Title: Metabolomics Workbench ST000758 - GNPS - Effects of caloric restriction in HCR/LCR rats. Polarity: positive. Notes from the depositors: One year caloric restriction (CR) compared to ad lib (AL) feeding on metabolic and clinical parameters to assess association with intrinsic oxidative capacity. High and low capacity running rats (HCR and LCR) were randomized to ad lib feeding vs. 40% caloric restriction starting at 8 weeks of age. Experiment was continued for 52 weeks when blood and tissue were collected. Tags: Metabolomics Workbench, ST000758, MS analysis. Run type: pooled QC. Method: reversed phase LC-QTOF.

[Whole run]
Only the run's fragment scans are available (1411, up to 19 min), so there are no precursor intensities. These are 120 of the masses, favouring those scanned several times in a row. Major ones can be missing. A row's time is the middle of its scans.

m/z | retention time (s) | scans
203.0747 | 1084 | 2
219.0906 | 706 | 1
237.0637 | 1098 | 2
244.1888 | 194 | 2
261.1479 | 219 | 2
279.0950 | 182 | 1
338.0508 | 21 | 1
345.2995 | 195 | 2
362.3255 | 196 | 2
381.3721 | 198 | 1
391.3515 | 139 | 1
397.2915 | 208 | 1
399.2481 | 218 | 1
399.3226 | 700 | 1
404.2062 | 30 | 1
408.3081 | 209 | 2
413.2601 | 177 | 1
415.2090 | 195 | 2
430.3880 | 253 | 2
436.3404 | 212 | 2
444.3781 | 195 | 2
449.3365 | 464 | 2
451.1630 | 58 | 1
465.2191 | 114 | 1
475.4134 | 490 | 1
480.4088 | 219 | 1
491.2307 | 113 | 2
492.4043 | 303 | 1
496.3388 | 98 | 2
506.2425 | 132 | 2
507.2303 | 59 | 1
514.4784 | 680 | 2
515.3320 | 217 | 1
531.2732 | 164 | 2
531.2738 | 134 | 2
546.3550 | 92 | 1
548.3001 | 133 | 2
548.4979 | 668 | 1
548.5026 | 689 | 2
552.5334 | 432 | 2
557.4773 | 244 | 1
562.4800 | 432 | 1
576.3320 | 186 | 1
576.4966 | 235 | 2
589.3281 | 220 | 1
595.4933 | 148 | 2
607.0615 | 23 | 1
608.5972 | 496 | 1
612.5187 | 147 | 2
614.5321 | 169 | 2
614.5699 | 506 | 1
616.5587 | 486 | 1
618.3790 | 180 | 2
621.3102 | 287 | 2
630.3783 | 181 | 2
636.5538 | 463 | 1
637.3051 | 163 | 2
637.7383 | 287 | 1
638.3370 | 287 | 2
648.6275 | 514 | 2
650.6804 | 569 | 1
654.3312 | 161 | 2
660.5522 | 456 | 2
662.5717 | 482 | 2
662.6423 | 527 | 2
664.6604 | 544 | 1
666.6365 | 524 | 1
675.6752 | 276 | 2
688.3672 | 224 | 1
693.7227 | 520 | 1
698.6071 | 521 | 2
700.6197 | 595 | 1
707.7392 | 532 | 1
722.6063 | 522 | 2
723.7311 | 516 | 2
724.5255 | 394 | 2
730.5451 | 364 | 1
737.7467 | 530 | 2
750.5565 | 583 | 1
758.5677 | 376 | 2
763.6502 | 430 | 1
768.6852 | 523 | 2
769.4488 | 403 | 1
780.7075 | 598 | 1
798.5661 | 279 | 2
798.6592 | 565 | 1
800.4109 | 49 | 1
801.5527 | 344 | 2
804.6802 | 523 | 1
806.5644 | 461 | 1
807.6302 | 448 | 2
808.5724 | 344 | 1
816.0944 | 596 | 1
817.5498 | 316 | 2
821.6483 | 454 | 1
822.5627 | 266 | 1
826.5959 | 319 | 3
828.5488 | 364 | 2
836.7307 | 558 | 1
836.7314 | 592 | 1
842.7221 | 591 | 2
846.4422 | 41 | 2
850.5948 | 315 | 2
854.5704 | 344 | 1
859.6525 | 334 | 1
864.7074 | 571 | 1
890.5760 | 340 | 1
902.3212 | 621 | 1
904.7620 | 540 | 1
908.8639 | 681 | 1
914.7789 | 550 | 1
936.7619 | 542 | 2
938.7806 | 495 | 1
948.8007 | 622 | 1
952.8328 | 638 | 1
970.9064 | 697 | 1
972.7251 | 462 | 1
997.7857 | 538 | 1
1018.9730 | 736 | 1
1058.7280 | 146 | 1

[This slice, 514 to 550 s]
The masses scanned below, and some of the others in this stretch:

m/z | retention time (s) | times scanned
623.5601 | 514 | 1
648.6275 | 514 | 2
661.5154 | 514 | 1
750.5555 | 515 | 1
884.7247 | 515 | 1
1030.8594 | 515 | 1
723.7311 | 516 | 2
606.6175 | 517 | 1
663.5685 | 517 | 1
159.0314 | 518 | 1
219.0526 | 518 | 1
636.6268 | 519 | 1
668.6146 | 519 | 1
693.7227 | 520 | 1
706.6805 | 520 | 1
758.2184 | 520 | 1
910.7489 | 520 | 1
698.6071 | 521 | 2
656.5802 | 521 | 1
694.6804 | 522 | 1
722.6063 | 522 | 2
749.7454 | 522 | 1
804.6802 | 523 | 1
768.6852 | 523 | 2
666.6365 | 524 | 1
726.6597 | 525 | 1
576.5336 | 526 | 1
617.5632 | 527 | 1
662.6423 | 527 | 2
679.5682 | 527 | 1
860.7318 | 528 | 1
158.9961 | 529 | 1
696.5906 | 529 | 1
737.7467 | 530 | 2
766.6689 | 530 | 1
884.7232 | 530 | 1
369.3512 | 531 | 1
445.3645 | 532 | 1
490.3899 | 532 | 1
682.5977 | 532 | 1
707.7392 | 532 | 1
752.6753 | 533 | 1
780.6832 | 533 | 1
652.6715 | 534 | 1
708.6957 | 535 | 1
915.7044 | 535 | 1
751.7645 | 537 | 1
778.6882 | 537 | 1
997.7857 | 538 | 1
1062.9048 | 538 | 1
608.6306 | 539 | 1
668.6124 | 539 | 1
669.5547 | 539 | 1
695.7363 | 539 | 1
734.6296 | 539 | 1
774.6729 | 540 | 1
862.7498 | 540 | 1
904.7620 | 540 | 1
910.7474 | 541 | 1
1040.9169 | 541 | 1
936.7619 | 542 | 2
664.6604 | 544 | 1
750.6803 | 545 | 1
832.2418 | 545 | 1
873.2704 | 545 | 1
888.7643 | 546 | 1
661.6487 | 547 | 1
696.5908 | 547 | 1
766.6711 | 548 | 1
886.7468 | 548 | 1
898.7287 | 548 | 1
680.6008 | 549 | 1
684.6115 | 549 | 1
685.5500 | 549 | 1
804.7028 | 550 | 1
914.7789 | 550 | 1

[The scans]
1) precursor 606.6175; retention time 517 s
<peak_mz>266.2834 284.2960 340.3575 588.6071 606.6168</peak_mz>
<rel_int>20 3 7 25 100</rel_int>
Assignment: Ion formula C40H80NO2+; adduct and structure open.
Chance of each structure for C40H79NO2 [M+H]+: N-[(E,2S,3R)-3-hydroxyoctadec-4-en-2-yl]docosanamide, CCCCCCCCCCCCCC=CC(O)C(C)NC(=O)CCCCCCCCCCCCCCCCCCCCC (0.43); CCCCCCCCCCCCCC=CC(O)CCNC(=O)CCCCCCCCCCCCCCCCCCCCC (in silico) (0.03); CCCCCCCCCCCCCC=CCC(CO)NC(=O)CCCCCCCCCCCCCCCCCCCCC (in silico) (0.03); not listed (0.51)
Peaks: m/z 606.6168 precursor; m/z 588.6071 C40H78NO+ (H2O lost); m/z 340.3575 C22H46NO+; m/z 284.2960 C18H38NO+; m/z 266.2834 C18H36N+

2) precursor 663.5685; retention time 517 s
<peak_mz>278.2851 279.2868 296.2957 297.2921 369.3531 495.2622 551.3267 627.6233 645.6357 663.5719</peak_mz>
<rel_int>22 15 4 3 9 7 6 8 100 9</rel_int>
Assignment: Ion formula C45H75O3+; adduct and structure open. This scan alone may not settle the call. Much of the strong signal is not assigned to this ion.

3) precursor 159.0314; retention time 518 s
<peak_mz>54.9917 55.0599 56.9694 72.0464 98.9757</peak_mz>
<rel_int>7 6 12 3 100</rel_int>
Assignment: Reads as inorganic or metal-containing ion.

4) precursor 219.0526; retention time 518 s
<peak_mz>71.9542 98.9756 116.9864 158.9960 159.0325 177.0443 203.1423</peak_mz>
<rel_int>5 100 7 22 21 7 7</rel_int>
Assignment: Reads as metal adduct ion.

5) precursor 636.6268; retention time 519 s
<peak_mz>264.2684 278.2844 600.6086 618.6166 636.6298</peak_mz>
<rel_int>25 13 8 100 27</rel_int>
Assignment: Ion formula C41H82NO3+; adduct and structure open.
Peaks: m/z 636.6298 precursor; m/z 618.6166 C41H80NO2+ (H2O lost); m/z 600.6086 C41H78NO+ (2 H2O lost); m/z 278.2844 C19H36N+; m/z 264.2684 C18H34N+

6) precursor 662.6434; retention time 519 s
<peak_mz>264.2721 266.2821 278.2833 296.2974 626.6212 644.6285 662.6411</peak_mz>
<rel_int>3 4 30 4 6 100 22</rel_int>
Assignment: Best ion formula, uncertain: C43H84NO3+. This scan alone may not settle the call.

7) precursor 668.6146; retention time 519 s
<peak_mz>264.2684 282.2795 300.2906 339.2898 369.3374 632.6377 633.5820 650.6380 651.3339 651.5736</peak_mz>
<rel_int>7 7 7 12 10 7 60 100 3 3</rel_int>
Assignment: Ion formula C41H82NO5+; adduct and structure open.

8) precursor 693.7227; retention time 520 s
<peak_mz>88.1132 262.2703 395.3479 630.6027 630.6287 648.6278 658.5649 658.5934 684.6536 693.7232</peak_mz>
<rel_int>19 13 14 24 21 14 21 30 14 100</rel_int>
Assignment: Reads as inorganic or metal-containing ion. This scan alone may not settle the call.

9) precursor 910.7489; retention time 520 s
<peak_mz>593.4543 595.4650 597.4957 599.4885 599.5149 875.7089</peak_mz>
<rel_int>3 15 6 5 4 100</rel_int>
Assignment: Best ion formula, uncertain: C57H100NO7+.
Peaks: m/z 875.7089 C57H95O6+ (H2O + NH3 lost); m/z 599.4885 C35H67O7+

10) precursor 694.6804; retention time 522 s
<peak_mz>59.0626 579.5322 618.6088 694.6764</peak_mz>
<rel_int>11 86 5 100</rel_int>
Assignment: Reads as inorganic or metal-containing ion.

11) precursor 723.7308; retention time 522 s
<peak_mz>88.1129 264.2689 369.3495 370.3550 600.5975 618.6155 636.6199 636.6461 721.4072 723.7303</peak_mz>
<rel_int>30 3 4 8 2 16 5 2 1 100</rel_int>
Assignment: Formula candidates: C46H95N2O3+ 0.50. The first would be C46H94N2O3 as [M+H]+. Under C46H95N2O3+: assigned product ions: 264.2689 C18H34N+, 88.1129 C5H14N+.

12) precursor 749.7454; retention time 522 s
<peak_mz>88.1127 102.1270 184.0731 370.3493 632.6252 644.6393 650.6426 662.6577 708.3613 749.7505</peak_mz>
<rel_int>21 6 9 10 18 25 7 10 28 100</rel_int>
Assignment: By mass alone: 102.1270 C6H16N+, 88.1127 C5H14N+.

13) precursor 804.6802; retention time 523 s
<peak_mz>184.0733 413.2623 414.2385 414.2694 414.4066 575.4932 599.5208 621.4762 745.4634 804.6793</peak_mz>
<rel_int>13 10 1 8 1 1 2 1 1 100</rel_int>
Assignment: ether phosphatidylcholine; PC O-38:0; C46H94NO7P; [M+H]+. Sum composition; the individual chains are not resolved.
Peaks: m/z 804.6793 precursor; m/z 184.0733 C5H15NO4P+

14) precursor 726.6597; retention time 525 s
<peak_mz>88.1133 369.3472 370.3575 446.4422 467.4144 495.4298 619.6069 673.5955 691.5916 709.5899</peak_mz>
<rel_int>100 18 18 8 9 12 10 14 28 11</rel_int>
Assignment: Best ion formula, uncertain: C44H88NO6+. This scan alone may not settle the call.

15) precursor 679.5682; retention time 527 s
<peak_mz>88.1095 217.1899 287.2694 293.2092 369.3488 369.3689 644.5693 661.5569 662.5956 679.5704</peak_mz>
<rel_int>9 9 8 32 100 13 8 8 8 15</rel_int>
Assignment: Best ion formula, uncertain: C45H75O4+. This scan alone may not settle the call.

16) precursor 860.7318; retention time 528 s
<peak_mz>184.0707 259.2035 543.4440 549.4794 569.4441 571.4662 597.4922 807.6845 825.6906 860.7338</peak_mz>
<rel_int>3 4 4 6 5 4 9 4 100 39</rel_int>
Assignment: Best ion formula, uncertain: C53H98NO7+. This scan alone may not settle the call.

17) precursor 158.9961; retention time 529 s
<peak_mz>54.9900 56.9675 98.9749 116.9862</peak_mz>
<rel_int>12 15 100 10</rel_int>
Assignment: Reads as inorganic or metal-containing ion.

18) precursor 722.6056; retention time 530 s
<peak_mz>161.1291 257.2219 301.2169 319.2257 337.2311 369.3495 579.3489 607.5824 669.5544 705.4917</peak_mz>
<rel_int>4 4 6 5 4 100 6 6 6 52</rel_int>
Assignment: Probably CE 20:4;O2, C47H76O4, as [M+NH4]+. This scan alone may not settle the call.
Peaks: m/z 607.5824 C43H75O+ (C4H5NO3 lost); m/z 369.3495 C27H45+; m/z 319.2257 C20H31O3+; m/z 301.2169 C20H29O2+

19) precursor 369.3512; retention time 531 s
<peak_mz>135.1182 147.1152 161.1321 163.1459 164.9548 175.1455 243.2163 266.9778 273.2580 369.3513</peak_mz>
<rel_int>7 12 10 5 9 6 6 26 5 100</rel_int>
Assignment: Ion formula C27H45+; adduct and structure open.

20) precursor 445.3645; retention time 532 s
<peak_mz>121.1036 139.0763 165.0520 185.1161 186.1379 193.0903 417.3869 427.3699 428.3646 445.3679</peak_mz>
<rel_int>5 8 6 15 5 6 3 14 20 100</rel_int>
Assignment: Best ion formula, uncertain: C29H49O3+. This scan alone may not settle the call.
Chance of each structure for C29H48O3 [M+H]+: Schleicherastatin 5, CCC(CC(O)C(C)C1CCC2C3C(=O)C=C4CC(O)CCC4(C)C3CCC12C)C(C)C (0.07); Cc1c(C)c2c(c(C)c1O)CC(=O)C(C)(CCCC(C)CCCC(C)CCCC(C)C)O2 (0.03); CC(C)CCCC(C)C1CCC2C3CCC4C(C)(C)OC5CC(=O)OCC54C3CCC12C (0.03); not listed (0.87)
Peaks: m/z 445.3679 precursor; m/z 428.3646 C29H48O2+•; m/z 185.1161 C10H17O3+; m/z 139.0763 C8H11O2+

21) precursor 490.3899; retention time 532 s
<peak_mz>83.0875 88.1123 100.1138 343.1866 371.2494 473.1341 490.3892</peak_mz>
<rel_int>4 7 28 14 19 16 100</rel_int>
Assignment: Best ion formula, uncertain: C30H52NO4+. This scan alone may not settle the call.

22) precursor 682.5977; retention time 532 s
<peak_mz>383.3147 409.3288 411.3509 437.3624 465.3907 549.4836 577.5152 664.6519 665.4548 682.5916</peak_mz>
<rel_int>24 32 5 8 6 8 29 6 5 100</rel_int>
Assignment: Level 3: TG 38:1 | C41H76O6 | [M+NH4]+.
Peaks: m/z 682.5916 precursor; m/z 437.3624 C27H49O4+; m/z 409.3288 C25H45O4+; m/z 383.3147 C23H43O4+

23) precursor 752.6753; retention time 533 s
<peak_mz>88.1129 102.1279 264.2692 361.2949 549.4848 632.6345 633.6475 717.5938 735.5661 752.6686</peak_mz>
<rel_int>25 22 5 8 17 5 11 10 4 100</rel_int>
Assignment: Formula candidates: C46H90NO6+ 0.52. Under C46H90NO6+: fragments: 632.6345 C42H82NO2+, 549.4848 C35H65O4+, 361.2949 C20H41O5+, 264.2692 C18H34N+.

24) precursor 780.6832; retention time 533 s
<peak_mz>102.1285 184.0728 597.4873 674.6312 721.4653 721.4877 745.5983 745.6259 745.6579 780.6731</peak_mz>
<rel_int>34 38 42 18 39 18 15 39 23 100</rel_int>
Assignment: By mass alone: 102.1285 C6H16N+.

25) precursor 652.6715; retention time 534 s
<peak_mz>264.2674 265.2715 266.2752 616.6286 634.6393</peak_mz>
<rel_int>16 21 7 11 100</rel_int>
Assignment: Formula candidates: C46H86N+ 0.19.

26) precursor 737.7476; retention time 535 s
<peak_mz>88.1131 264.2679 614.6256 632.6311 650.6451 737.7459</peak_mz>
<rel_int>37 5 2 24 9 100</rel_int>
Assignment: By mass alone: 88.1131 C5H14N+. Formula candidates: C47H97N2O3+ 0.41.

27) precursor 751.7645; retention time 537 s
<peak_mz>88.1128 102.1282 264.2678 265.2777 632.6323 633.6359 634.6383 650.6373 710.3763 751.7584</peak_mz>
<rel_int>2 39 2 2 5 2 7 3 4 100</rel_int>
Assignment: By mass alone: 102.1282 C6H16N+, 88.1128 C5H14N+. Formula candidates: C48H99N2O3+ 0.18.

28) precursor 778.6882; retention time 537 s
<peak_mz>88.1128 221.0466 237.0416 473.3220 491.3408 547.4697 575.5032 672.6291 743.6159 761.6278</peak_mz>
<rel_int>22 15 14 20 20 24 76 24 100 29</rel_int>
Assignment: Level 4: C48H92NO6+.
Peaks: m/z 672.6291 C44H82NO3+ (C4H10O3 lost); m/z 575.5032 C37H67O4+; m/z 547.4697 C35H63O4+; m/z 88.1128 C5H14N+

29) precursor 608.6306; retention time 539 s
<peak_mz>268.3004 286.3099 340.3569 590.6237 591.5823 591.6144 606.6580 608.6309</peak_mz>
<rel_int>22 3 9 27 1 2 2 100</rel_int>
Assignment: Ion C40H82NO2+, likely [M+H]+ of C40H81NO2; structure open.
Peaks: m/z 608.6309 precursor; m/z 590.6237 C40H80NO+ (H2O lost); m/z 340.3569 C22H46NO+; m/z 286.3099 C18H40NO+; m/z 268.3004 C18H38N+

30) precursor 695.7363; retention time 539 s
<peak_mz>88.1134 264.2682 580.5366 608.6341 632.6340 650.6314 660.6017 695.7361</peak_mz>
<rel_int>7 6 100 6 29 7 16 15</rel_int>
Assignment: Reads as inorganic or metal-containing ion.

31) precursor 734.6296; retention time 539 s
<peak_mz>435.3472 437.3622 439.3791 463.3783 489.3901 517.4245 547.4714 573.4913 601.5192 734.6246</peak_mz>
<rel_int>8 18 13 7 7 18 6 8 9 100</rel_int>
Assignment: Level 3: TG 42:3 | C45H80O6 | [M+NH4]+. Sum composition; the individual chains are not resolved.
Peaks: m/z 734.6246 precursor; m/z 601.5192 C39H69O4+ (C6H15NO2 lost); m/z 573.4913 C37H65O4+ (C8H19NO2 lost); m/z 547.4714 C35H63O4+ (C10H21NO2 lost); m/z 517.4245 C33H57O4+; m/z 463.3783 C29H51O4+; m/z 439.3791 C27H51O4+; m/z 437.3622 C27H49O4+; m/z 435.3472 C27H47O4+

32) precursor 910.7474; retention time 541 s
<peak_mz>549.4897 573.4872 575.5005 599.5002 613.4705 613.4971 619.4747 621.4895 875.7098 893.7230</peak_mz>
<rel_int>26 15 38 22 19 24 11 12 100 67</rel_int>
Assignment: Ion C57H100NO7+, likely [M+NH4]+ of C57H96O7; structure open. Class: Glycerolipids.
Peaks: m/z 893.7230 C57H97O7+ (NH3 lost); m/z 875.7098 C57H95O6+ (H2O + NH3 lost); m/z 621.4895 C41H65O4+; m/z 613.4705 C38H63NO5+•; m/z 599.5002 C39H67O4+; m/z 575.5005 C37H67O4+; m/z 573.4872 C37H65O4+; m/z 549.4897 C35H65O4+

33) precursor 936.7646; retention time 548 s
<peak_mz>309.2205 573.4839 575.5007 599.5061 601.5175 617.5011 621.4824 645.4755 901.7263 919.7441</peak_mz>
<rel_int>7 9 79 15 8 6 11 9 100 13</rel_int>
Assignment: Ion formula C57H103NNaO7+; adduct and structure open. Another ion of the same compound would help confirm this.
Peaks: m/z 645.4755 C39H65O7+; m/z 621.4824 C39H66NaO4+; m/z 599.5061 C39H67O4+; m/z 573.4839 C35H66NaO4+

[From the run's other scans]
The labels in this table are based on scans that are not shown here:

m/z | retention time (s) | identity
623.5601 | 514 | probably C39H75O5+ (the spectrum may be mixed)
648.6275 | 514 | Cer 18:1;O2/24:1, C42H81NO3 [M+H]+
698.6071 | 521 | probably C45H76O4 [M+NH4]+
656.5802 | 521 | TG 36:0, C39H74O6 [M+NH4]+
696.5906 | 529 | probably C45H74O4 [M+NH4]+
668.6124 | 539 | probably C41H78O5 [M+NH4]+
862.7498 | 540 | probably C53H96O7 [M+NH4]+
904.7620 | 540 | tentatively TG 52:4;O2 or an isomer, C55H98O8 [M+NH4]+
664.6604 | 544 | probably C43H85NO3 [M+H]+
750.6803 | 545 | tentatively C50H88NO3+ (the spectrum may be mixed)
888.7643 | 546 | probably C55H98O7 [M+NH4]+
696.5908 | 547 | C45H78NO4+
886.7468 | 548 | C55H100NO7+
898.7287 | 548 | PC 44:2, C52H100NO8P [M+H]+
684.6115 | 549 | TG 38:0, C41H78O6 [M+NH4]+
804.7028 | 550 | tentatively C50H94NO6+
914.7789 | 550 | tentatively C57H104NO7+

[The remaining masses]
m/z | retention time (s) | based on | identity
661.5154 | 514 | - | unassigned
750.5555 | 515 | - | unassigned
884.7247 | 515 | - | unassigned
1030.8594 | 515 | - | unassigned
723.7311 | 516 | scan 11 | unassigned
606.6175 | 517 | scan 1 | C40H80NO2+
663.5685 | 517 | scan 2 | probably C45H75O3+ (the spectrum may be mixed)
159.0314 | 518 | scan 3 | probably an inorganic or metal-containing ion
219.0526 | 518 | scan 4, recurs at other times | probably a metal adduct ion (perhaps background, or a peak's tail)
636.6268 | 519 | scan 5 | C41H82NO3+
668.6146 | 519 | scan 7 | probably C41H82NO5+
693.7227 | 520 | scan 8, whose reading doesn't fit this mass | unassigned
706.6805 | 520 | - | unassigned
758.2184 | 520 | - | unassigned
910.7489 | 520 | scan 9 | tentatively C57H100NO7+
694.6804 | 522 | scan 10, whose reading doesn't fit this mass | unassigned
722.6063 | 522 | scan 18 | likely CE 20:4;O2, C47H76O4 [M+NH4]+
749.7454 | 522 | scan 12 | unassigned
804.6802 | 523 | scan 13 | PC O-38:0, C46H94NO7P [M+H]+
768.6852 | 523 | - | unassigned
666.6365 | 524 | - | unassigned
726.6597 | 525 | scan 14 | tentatively C44H88NO6+
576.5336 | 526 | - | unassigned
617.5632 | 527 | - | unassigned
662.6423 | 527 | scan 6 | tentatively C43H84NO3+
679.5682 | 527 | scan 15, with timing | probably [M+H]+ of the molecule that gives 696.5906 (C45H74O4)
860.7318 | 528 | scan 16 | tentatively C53H98NO7+
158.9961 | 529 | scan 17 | probably an inorganic or metal-containing ion
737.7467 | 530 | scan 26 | unassigned
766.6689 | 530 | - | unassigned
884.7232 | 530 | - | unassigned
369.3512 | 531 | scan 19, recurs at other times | probably C27H45+ (perhaps background, or a peak's tail)
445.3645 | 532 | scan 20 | tentatively C29H49O3+
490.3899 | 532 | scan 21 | tentatively C30H52NO4+
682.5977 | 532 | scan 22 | TG 38:1, C41H76O6 [M+NH4]+
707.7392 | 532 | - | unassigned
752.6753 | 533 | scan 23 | unassigned
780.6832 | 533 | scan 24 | unassigned
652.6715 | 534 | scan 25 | unassigned
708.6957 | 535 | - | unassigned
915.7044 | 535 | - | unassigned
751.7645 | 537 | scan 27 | unassigned
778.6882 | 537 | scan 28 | C48H92NO6+
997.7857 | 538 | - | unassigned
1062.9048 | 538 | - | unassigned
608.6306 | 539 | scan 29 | probably C40H81NO2 [M+H]+
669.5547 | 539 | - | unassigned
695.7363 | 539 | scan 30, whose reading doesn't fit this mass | unassigned
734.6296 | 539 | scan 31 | TG 42:3, C45H80O6 [M+NH4]+
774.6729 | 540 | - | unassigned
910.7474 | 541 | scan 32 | probably C57H96O7 [M+NH4]+
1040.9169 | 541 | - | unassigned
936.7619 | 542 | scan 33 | probably C57H103NNaO7+
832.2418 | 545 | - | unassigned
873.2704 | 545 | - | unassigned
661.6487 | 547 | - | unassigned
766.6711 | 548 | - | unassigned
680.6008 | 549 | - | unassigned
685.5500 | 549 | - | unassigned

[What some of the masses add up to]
- At 529 s, 2 masses probably come from one molecule, C45H74O4: 696.5906 [M+NH4]+ and 679.5682 [M+H]+.